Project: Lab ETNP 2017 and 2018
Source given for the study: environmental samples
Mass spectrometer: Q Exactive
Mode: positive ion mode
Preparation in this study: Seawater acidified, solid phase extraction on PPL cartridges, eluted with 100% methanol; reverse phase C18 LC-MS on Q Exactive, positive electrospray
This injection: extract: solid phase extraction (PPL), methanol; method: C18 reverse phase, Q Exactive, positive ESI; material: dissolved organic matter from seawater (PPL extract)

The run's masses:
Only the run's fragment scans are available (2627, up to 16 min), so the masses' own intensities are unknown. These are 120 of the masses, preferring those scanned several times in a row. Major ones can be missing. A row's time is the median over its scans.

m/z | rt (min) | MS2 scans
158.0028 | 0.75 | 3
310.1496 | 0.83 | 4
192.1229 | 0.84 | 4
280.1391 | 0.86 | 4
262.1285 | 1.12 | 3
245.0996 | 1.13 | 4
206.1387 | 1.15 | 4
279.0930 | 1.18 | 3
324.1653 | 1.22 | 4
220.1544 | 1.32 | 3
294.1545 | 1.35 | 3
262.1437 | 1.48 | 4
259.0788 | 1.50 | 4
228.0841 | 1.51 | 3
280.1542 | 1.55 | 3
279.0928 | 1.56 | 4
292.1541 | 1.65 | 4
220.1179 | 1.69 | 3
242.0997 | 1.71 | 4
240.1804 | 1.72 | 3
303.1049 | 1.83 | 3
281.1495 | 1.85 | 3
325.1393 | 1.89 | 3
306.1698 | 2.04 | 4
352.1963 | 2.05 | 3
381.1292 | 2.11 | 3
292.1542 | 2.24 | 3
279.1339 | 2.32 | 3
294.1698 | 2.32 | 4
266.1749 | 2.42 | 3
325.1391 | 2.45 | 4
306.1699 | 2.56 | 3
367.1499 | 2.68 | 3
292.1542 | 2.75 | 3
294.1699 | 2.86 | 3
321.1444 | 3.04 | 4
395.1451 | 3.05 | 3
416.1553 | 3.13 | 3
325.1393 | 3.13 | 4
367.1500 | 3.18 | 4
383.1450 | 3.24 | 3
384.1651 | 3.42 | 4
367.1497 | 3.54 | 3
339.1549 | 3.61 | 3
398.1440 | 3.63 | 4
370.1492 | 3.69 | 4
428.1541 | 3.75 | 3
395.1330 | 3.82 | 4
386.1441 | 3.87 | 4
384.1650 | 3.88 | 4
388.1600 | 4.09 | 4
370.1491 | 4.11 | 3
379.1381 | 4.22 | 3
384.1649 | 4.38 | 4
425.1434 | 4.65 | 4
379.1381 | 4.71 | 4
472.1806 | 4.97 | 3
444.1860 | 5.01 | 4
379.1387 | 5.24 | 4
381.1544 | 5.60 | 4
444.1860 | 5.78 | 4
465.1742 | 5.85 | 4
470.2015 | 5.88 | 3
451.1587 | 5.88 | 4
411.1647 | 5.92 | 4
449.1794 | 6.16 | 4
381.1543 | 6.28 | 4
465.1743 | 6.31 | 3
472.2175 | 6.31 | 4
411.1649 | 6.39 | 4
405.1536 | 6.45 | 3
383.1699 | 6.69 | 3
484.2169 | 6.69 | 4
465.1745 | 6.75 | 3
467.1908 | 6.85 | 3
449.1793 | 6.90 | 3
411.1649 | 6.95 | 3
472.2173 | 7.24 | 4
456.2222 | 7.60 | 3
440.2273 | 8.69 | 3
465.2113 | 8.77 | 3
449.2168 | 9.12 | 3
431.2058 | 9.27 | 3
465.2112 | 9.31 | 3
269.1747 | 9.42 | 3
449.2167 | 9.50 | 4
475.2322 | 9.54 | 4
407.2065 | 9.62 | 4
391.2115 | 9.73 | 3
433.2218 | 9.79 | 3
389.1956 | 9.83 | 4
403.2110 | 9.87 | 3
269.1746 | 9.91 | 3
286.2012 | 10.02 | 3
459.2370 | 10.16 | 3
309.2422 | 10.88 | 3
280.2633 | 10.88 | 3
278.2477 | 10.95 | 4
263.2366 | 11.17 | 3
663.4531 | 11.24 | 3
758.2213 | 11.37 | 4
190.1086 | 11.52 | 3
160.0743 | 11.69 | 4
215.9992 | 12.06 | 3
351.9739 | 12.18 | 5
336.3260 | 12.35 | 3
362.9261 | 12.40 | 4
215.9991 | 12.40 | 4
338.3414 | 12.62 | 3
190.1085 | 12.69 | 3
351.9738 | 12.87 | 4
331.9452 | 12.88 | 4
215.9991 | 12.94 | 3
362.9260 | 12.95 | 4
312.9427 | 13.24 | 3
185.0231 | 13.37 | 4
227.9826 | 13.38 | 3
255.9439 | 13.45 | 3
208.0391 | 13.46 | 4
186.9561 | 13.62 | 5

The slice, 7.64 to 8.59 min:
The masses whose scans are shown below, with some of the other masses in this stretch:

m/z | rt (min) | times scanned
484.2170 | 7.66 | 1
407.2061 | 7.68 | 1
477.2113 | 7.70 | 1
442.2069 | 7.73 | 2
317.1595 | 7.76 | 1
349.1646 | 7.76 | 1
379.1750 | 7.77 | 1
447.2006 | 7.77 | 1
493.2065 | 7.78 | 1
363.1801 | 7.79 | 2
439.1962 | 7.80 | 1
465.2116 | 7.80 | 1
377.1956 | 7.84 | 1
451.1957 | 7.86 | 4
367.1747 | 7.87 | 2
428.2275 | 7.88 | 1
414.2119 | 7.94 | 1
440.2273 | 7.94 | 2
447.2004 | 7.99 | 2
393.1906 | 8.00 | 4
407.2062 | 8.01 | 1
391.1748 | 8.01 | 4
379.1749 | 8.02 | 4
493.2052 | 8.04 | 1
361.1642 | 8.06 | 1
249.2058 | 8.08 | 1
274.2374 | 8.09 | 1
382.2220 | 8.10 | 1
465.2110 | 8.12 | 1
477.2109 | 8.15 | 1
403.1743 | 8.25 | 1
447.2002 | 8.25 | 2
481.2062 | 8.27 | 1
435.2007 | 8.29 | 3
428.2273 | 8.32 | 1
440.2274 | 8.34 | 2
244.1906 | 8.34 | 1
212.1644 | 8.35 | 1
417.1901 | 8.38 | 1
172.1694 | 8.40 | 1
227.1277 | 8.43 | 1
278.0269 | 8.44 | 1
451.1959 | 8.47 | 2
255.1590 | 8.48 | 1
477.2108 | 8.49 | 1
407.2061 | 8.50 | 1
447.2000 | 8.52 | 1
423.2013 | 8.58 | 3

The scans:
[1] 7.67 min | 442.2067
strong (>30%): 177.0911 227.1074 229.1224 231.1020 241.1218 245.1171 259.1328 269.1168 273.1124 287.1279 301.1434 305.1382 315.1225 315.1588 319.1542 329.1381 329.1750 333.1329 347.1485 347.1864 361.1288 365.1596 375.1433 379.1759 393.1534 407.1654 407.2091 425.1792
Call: The ion is C21H32NO9+.
Fragment ions:
  177.0911: C11H13O2+
  227.1074: C15H15O2+
  229.1224: C15H17O2+
  231.1020: C14H15O3+
  241.1218: C16H17O2+
  245.1171: C15H17O3+
  259.1328: C16H19O3+
  301.1434: C18H21O4+
  305.1382: C17H21O5+
  315.1225: C18H19O5+
  315.1588: C19H23O4+
  319.1542: C18H23O5+
  329.1381: C19H21O5+
  329.1750: C20H25O4+
  333.1329: C18H21O6+
  347.1485: C19H23O6+
  347.1864: C20H27O5+ (CH5NO4 lost)
  361.1288: C19H21O7+
  365.1596: C19H25O7+ (C2H7NO2 lost)
  375.1433: C20H23O7+
  379.1759: C20H27O7+ (CH5NO2 lost)
  393.1534: C20H25O8+
  425.1792: C21H29O9+ (NH3 lost)

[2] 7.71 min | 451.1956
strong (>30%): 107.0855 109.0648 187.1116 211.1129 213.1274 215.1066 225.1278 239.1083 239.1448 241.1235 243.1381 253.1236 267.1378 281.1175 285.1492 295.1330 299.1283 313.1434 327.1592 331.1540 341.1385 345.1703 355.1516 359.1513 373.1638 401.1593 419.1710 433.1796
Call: The ion is C23H31O9+.
Fragment ions:
  107.0855: C8H11+
  109.0648: C7H9O+
  187.1116: C13H15O+
  213.1274: C15H17O+
  215.1066: C14H15O2+
  225.1278: C16H17O+
  243.1381: C16H19O2+
  267.1378: C18H19O2+
  285.1492: C18H21O3+
  299.1283: C18H19O4+
  313.1434: C19H21O4+
  327.1592: C20H23O4+
  331.1540: C19H23O5+
  341.1385: C20H21O5+
  345.1703: C20H25O5+
  373.1638: C21H25O6+ (C2H6O3 lost)
  401.1593: C22H25O7+
  419.1710: C22H27O8+ (CH4O lost)

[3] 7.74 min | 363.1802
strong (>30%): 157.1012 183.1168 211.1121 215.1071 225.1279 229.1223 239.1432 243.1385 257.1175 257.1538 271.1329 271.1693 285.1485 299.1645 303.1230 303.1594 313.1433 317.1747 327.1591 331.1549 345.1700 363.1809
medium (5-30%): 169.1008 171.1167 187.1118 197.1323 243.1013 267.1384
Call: The ion is C20H27O6+.
Fragment ions:
  157.1012: C12H13+
  169.1008: C13H13+
  171.1167: C13H15+
  183.1168: C14H15+
  187.1118: C13H15O+
  197.1323: C15H17+
  211.1121: C15H15O+
  215.1071: C14H15O2+
  225.1279: C16H17O+
  229.1223: C15H17O2+
  239.1432: C17H19O+
  243.1013: C15H15O3+
  243.1385: C16H19O2+
  257.1175: C16H17O3+
  257.1538: C17H21O2+
  267.1384: C18H19O2+
  271.1329: C17H19O3+ (C3H8O3 lost)
  271.1693: C18H23O2+ (C2H4O4 lost)
  285.1485: C18H21O3+ (C2H6O3 lost)
  299.1645: C19H23O3+ (CH2O2 + H2O lost)
  303.1230: C17H19O5+ (C3H8O lost)
  303.1594: C18H23O4+ (C2H4O2 lost)
  313.1433: C19H21O4+
  317.1747: C19H25O4+ (CH2O2 lost)
  327.1591: C20H23O4+ (2 H2O lost)
  331.1549: C19H23O5+ (CH4O lost)
  345.1700: C20H25O5+ (H2O lost)
  363.1809: C20H27O6+ precursor

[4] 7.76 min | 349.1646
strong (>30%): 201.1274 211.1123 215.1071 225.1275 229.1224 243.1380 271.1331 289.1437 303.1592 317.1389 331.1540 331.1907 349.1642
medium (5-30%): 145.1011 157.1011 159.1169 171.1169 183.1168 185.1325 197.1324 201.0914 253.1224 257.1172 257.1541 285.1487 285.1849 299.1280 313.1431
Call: The ion is C19H25O6+.
Fragment ions:
  145.1011: C11H13+
  157.1011: C12H13+
  159.1169: C12H15+
  171.1169: C13H15+
  183.1168: C14H15+
  185.1325: C14H17+
  197.1324: C15H17+
  201.0914: C13H13O2+
  201.1274: C14H17O+
  211.1123: C15H15O+
  215.1071: C14H15O2+
  225.1275: C16H17O+
  229.1224: C15H17O2+
  243.1380: C16H19O2+
  253.1224: C17H17O2+
  257.1172: C16H17O3+ (C3H8O3 lost)
  257.1541: C17H21O2+ (C2H4O4 lost)
  271.1331: C17H19O3+ (C2H6O3 lost)
  285.1487: C18H21O3+ (CH2O2 + H2O lost)
  289.1437: C17H21O4+ (C2H4O2 lost)
  299.1280: C18H19O4+
  303.1592: C18H23O4+ (CH2O2 lost)
  313.1431: C19H21O4+ (2 H2O lost)
  317.1389: C18H21O5+ (CH4O lost)
  331.1540: C19H23O5+ (H2O lost)
  349.1642: C19H25O6+ precursor

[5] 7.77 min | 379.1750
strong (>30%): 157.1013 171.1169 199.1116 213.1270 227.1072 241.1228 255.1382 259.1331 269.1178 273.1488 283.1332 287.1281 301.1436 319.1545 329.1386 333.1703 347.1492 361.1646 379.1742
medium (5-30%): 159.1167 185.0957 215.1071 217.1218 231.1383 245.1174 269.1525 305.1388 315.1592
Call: The ion is C20H27O7+.
Fragment ions:
  157.1013: C12H13+
  159.1167: C12H15+
  171.1169: C13H15+
  185.0957: C13H13O+
  199.1116: C14H15O+
  213.1270: C15H17O+
  215.1071: C14H15O2+
  217.1218: C14H17O2+
  227.1072: C15H15O2+
  231.1383: C15H19O2+
  241.1228: C16H17O2+
  245.1174: C15H17O3+
  255.1382: C17H19O2+
  259.1331: C16H19O3+
  269.1178: C17H17O3+
  273.1488: C17H21O3+
  283.1332: C18H19O3+
  287.1281: C17H19O4+ (C3H8O3 lost)
  301.1436: C18H21O4+ (C2H6O3 lost)
  305.1388: C17H21O5+ (C3H6O2 lost)
  315.1592: C19H23O4+ (CH2O2 + H2O lost)
  319.1545: C18H23O5+ (C2H4O2 lost)
  329.1386: C19H21O5+
  333.1703: C19H25O5+ (CH2O2 lost)
  347.1492: C19H23O6+ (CH4O lost)
  361.1646: C20H25O6+ (H2O lost)
  379.1742: C20H27O7+ precursor

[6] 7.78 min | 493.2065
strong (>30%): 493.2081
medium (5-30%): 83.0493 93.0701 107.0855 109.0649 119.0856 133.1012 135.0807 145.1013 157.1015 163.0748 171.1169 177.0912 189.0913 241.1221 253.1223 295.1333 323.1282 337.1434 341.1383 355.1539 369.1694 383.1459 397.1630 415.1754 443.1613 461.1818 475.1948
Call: The ion is C25H33O10+.
Fragment ions:
  83.0493: C5H7O+
  93.0701: C7H9+
  107.0855: C8H11+
  109.0649: C7H9O+
  119.0856: C9H11+
  133.1012: C10H13+
  135.0807: C9H11O+
  145.1013: C11H13+
  157.1015: C12H13+
  163.0748: C10H11O2+
  171.1169: C13H15+
  177.0912: C11H13O2+
  189.0913: C12H13O2+
  241.1221: C16H17O2+
  253.1223: C17H17O2+
  295.1333: C19H19O3+
  341.1383: C20H21O5+
  355.1539: C21H23O5+
  369.1694: C22H25O5+
  415.1754: C23H27O7+ (C2H6O3 lost)
  461.1818: C24H29O9+ (CH4O lost)
  475.1948: C25H31O9+ (H2O lost)
  493.2081: C25H33O10+ precursor

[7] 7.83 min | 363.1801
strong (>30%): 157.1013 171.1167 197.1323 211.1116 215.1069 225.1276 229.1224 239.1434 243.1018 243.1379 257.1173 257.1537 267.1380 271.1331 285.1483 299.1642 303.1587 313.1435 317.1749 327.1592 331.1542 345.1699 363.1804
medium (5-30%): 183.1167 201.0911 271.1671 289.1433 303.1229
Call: The ion is C20H27O6+.
Fragment ions:
  157.1013: C12H13+
  171.1167: C13H15+
  183.1167: C14H15+
  197.1323: C15H17+
  201.0911: C13H13O2+
  211.1116: C15H15O+
  215.1069: C14H15O2+
  225.1276: C16H17O+
  229.1224: C15H17O2+
  239.1434: C17H19O+
  243.1018: C15H15O3+
  243.1379: C16H19O2+
  257.1173: C16H17O3+
  257.1537: C17H21O2+
  267.1380: C18H19O2+
  271.1331: C17H19O3+ (C3H8O3 lost)
  285.1483: C18H21O3+ (C2H6O3 lost)
  289.1433: C17H21O4+ (C3H6O2 lost)
  299.1642: C19H23O3+ (CH2O2 + H2O lost)
  303.1229: C17H19O5+ (C3H8O lost)
  303.1587: C18H23O4+ (C2H4O2 lost)
  313.1435: C19H21O4+
  317.1749: C19H25O4+ (CH2O2 lost)
  327.1592: C20H23O4+ (2 H2O lost)
  331.1542: C19H23O5+ (CH4O lost)
  345.1699: C20H25O5+ (H2O lost)
  363.1804: C20H27O6+ precursor

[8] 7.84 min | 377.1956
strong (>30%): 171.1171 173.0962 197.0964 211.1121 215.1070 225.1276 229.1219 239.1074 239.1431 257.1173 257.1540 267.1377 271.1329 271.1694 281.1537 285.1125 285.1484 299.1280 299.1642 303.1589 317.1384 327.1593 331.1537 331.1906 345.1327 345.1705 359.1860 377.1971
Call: The ion is C21H29O6+.
Fragment ions:
  171.1171: C13H15+
  173.0962: C12H13O+
  197.0964: C14H13O+
  211.1121: C15H15O+
  215.1070: C14H15O2+
  225.1276: C16H17O+
  229.1219: C15H17O2+
  239.1431: C17H19O+
  257.1173: C16H17O3+
  257.1540: C17H21O2+
  267.1377: C18H19O2+
  271.1329: C17H19O3+
  271.1694: C18H23O2+
  281.1537: C19H21O2+
  285.1484: C18H21O3+ (C3H8O3 lost)
  299.1280: C18H19O4+
  299.1642: C19H23O3+ (C2H6O3 lost)
  303.1589: C18H23O4+ (C3H6O2 lost)
  317.1384: C18H21O5+ (C3H8O lost)
  327.1593: C20H23O4+
  331.1537: C19H23O5+ (C2H6O lost)
  331.1906: C20H27O4+ (CH2O2 lost)
  345.1705: C20H25O5+ (CH4O lost)
  359.1860: C21H27O5+ (H2O lost)
  377.1971: C21H29O6+ precursor

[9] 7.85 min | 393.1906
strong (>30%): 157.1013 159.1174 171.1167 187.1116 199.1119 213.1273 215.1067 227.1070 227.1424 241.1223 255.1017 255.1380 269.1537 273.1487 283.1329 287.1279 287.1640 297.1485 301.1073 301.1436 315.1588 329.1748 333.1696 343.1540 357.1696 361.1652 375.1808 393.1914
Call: The ion is C21H29O7+.
Fragment ions:
  157.1013: C12H13+
  159.1174: C12H15+
  171.1167: C13H15+
  187.1116: C13H15O+
  199.1119: C14H15O+
  213.1273: C15H17O+
  215.1067: C14H15O2+
  227.1070: C15H15O2+
  227.1424: C16H19O+
  241.1223: C16H17O2+
  255.1380: C17H19O2+
  269.1537: C18H21O2+
  273.1487: C17H21O3+
  283.1329: C18H19O3+
  287.1279: C17H19O4+
  287.1640: C18H23O3+
  297.1485: C19H21O3+
  301.1436: C18H21O4+ (C3H8O3 lost)
  315.1588: C19H23O4+ (C2H6O3 lost)
  329.1748: C20H25O4+ (CH2O2 + H2O lost)
  333.1696: C19H25O5+ (C2H4O2 lost)
  343.1540: C20H23O5+
  357.1696: C21H25O5+ (2 H2O lost)
  361.1652: C20H25O6+ (CH4O lost)
  375.1808: C21H27O6+ (H2O lost)
  393.1914: C21H29O7+ precursor

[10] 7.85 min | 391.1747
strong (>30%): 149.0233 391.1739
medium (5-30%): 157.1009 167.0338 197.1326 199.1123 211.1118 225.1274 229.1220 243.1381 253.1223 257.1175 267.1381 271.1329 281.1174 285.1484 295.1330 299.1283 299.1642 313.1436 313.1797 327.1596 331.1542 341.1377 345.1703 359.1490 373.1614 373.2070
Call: The ion is C21H27O7+.
Fragment ions:
  149.0233: C8H5O3+
  157.1009: C12H13+
  167.0338: C8H7O4+
  197.1326: C15H17+
  199.1123: C14H15O+
  211.1118: C15H15O+
  225.1274: C16H17O+
  229.1220: C15H17O2+
  243.1381: C16H19O2+
  253.1223: C17H17O2+
  257.1175: C16H17O3+
  267.1381: C18H19O2+
  271.1329: C17H19O3+
  281.1174: C18H17O3+
  285.1484: C18H21O3+
  295.1330: C19H19O3+
  299.1283: C18H19O4+ (C3H8O3 lost)
  299.1642: C19H23O3+ (C2H4O4 lost)
  313.1436: C19H21O4+ (C2H6O3 lost)
  313.1797: C20H25O3+ (CH2O4 lost)
  327.1596: C20H23O4+ (CH2O2 + H2O lost)
  331.1542: C19H23O5+ (C2H4O2 lost)
  341.1377: C20H21O5+
  345.1703: C20H25O5+ (CH2O2 lost)
  359.1490: C20H23O6+ (CH4O lost)
  391.1739: C21H27O7+ precursor

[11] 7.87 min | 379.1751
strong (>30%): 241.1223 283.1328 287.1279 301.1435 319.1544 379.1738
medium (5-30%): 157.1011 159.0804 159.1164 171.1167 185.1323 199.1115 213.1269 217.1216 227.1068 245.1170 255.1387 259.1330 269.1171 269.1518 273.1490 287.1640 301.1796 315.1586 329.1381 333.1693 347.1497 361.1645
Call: The ion is C20H27O7+.
Fragment ions:
  157.1011: C12H13+
  159.0804: C11H11O+
  159.1164: C12H15+
  171.1167: C13H15+
  185.1323: C14H17+
  199.1115: C14H15O+
  213.1269: C15H17O+
  217.1216: C14H17O2+
  227.1068: C15H15O2+
  241.1223: C16H17O2+
  245.1170: C15H17O3+
  255.1387: C17H19O2+
  259.1330: C16H19O3+
  269.1171: C17H17O3+
  273.1490: C17H21O3+
  283.1328: C18H19O3+
  287.1279: C17H19O4+ (C3H8O3 lost)
  287.1640: C18H23O3+ (C2H4O4 lost)
  301.1435: C18H21O4+ (C2H6O3 lost)
  301.1796: C19H25O3+ (CH2O4 lost)
  315.1586: C19H23O4+ (CH2O2 + H2O lost)
  319.1544: C18H23O5+ (C2H4O2 lost)
  329.1381: C19H21O5+
  333.1693: C19H25O5+ (CH2O2 lost)
  347.1497: C19H23O6+ (CH4O lost)
  361.1645: C20H25O6+ (H2O lost)
  379.1738: C20H27O7+ precursor

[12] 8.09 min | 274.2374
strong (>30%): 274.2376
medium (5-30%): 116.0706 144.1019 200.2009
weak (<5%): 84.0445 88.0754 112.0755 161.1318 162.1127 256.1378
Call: The ion is C15H32NO3+. Class: Carboxylic acids and derivatives.
Fragment ions:
  84.0445: C4H6NO+
  88.0754: C4H10NO+
  116.0706: C5H10NO2+
  144.1019: C7H14NO2+
  200.2009: C12H26NO+ (C3H6O2 lost)
  274.2376: C15H32NO3+ precursor

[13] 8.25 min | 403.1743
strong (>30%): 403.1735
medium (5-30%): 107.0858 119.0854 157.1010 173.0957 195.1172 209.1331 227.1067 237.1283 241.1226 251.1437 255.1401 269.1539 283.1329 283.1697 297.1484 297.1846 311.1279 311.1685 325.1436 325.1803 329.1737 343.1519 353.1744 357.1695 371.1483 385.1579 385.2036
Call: The ion is C22H27O7+. May be an in-source fragment.
Fragment ions:
  107.0858: C8H11+
  119.0854: C9H11+
  157.1010: C12H13+
  173.0957: C12H13O+
  195.1172: C15H15+
  209.1331: C16H17+
  227.1067: C15H15O2+
  237.1283: C17H17O+
  241.1226: C16H17O2+
  251.1437: C18H19O+
  269.1539: C18H21O2+
  283.1329: C18H19O3+
  283.1697: C19H23O2+
  297.1484: C19H21O3+
  297.1846: C20H25O2+
  311.1279: C19H19O4+ (C3H8O3 lost)
  325.1436: C20H21O4+ (C2H6O3 lost)
  325.1803: C21H25O3+ (CH2O4 lost)
  329.1737: C20H25O4+ (C2H2O3 lost)
  357.1695: C21H25O5+ (CH2O2 lost)
  371.1483: C21H23O6+ (CH4O lost)
  403.1735: C22H27O7+ precursor

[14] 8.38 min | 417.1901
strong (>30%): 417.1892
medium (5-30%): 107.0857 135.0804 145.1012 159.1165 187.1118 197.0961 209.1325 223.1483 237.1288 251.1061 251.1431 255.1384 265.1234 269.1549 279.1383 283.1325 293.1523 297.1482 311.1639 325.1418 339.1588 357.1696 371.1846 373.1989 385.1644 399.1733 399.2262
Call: Best ion formula, uncertain: C23H29O7+.
Fragment ions:
  107.0857: C8H11+
  135.0804: C9H11O+
  145.1012: C11H13+
  159.1165: C12H15+
  187.1118: C13H15O+
  197.0961: C14H13O+
  209.1325: C16H17+
  223.1483: C17H19+
  251.1061: C17H15O2+
  251.1431: C18H19O+
  255.1384: C17H19O2+
  279.1383: C19H19O2+
  283.1325: C18H19O3+
  297.1482: C19H21O3+
  311.1639: C20H23O3+
  339.1588: C21H23O4+ (C2H6O3 lost)
  357.1696: C21H25O5+ (C2H4O2 lost)
  371.1846: C22H27O5+ (CH2O2 lost)
  385.1644: C22H25O6+ (CH4O lost)
  417.1892: C23H29O7+ precursor

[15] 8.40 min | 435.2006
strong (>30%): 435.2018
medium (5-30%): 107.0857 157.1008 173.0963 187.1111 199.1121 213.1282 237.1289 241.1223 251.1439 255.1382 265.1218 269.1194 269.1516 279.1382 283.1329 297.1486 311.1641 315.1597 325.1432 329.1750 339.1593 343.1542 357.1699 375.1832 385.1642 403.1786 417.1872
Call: Best ion formula, uncertain: C23H31O8+. Class: Prenol lipids.
Fragment ions:
  107.0857: C8H11+
  157.1008: C12H13+
  173.0963: C12H13O+
  187.1111: C13H15O+
  199.1121: C14H15O+
  213.1282: C15H17O+
  241.1223: C16H17O2+
  251.1439: C18H19O+
  255.1382: C17H19O2+
  283.1329: C18H19O3+
  297.1486: C19H21O3+
  311.1641: C20H23O3+
  315.1597: C19H23O4+
  325.1432: C20H21O4+
  329.1750: C20H25O4+
  339.1593: C21H23O4+
  343.1542: C20H23O5+ (C3H8O3 lost)
  357.1699: C21H25O5+ (C2H6O3 lost)
  385.1642: C22H25O6+
  435.2018: C23H31O8+ precursor

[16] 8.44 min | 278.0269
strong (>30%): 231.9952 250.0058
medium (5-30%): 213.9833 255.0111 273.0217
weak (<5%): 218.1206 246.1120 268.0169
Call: Likely metal adduct ion.

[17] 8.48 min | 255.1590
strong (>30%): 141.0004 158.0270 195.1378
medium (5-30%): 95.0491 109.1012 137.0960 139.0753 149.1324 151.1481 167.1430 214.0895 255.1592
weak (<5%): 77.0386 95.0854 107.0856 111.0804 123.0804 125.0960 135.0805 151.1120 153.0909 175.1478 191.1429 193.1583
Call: Likely formula C14H22O4 ([M+H]+, ion C14H23O4+).
Fragment ions:
  95.0491: C6H7O+
  95.0854: C7H11+
  109.1012: C8H13+
  125.0960: C8H13O+
  135.0805: C9H11O+
  137.0960: C9H13O+
  139.0753: C8H11O2+
  149.1324: C11H17+
  151.1481: C11H19+
  167.1430: C11H19O+ (C3H4O3 lost)
  195.1378: C12H19O2+ (C2H4O2 lost)
  255.1592: C14H23O4+ precursor

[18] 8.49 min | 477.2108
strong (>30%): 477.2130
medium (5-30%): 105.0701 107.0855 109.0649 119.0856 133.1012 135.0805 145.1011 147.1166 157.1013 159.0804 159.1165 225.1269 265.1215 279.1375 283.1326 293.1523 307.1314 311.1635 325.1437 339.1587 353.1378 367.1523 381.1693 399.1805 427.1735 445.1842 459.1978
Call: Best ion formula, uncertain: C25H33O9+. This scan alone may not settle the call.
Fragment ions:
  105.0701: C8H9+
  107.0855: C8H11+
  109.0649: C7H9O+
  119.0856: C9H11+
  133.1012: C10H13+
  135.0805: C9H11O+
  145.1011: C11H13+
  147.1166: C11H15+
  157.1013: C12H13+
  159.0804: C11H11O+
  159.1165: C12H15+
  225.1269: C16H17O+
  265.1215: C18H17O2+
  279.1375: C19H19O2+
  283.1326: C18H19O3+
  311.1635: C20H23O3+
  325.1437: C20H21O4+
  339.1587: C21H23O4+
  381.1693: C23H25O5+
  399.1805: C23H27O6+ (C2H6O3 lost)
  477.2130: C25H33O9+ precursor

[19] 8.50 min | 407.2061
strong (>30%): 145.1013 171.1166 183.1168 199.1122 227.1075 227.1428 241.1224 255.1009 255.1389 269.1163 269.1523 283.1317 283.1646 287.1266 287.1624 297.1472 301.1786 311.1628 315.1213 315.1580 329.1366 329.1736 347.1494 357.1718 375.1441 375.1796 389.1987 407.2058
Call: Likely formula C22H30O7 ([M+H]+, ion C22H31O7+).

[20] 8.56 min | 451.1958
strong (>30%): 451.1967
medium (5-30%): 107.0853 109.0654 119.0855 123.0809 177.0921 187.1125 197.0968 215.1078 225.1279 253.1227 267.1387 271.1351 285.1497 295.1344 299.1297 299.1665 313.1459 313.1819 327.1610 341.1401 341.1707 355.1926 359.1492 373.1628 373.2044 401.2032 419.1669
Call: Best ion formula, uncertain: C23H31O9+.

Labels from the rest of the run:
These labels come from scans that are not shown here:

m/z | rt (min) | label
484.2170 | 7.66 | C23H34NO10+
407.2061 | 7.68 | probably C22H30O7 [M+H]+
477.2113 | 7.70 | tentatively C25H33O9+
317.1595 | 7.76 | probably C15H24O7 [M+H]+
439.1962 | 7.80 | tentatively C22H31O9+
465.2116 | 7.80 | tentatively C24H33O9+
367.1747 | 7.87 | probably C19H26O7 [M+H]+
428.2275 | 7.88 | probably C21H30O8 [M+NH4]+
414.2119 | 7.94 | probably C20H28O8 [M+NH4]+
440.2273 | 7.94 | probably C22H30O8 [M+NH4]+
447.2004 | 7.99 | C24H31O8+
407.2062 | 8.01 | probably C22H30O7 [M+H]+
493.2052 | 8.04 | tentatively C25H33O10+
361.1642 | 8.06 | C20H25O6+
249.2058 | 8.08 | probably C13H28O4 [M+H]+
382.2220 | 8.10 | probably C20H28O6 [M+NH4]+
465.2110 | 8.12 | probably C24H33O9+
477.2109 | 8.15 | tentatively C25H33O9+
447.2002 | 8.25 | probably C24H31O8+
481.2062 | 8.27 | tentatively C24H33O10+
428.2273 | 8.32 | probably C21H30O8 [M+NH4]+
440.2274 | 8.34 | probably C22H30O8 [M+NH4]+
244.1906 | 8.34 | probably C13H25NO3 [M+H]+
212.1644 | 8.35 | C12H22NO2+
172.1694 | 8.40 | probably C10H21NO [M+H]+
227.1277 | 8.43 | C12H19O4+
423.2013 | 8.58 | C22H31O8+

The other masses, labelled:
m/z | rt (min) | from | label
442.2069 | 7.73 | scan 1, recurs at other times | C21H32NO9+ (perhaps background, or a peak's tail)
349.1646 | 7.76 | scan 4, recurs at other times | C19H25O6+ (perhaps background, or a peak's tail)
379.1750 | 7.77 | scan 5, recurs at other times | C20H27O7+ (perhaps background, or a peak's tail)
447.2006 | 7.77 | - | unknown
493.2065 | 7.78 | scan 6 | C25H33O10+
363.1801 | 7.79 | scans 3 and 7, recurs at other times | C20H27O6+ (perhaps background, or a peak's tail)
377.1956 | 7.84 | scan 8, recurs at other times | C21H29O6+ (perhaps background, or a peak's tail)
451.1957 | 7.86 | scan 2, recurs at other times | C23H31O9+ (perhaps background, or a peak's tail)
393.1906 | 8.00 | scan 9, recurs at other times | C21H29O7+ (perhaps background, or a peak's tail)
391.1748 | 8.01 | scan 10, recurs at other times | C21H27O7+ (perhaps background, or a peak's tail)
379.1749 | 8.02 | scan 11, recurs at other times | C20H27O7+ (perhaps background, or a peak's tail)
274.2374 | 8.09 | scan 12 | C15H32NO3+
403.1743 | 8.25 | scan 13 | probably C22H27O7+
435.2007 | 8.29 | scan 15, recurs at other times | tentatively C23H31O8+ (perhaps background, or a peak's tail)
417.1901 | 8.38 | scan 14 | tentatively C23H29O7+
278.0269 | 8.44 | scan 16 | probably a metal adduct ion
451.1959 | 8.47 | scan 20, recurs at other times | tentatively C23H31O9+ (perhaps background, or a peak's tail)
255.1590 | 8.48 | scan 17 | probably C14H22O4 [M+H]+
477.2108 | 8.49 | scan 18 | tentatively C25H33O9+
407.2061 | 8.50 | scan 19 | probably C22H30O7 [M+H]+
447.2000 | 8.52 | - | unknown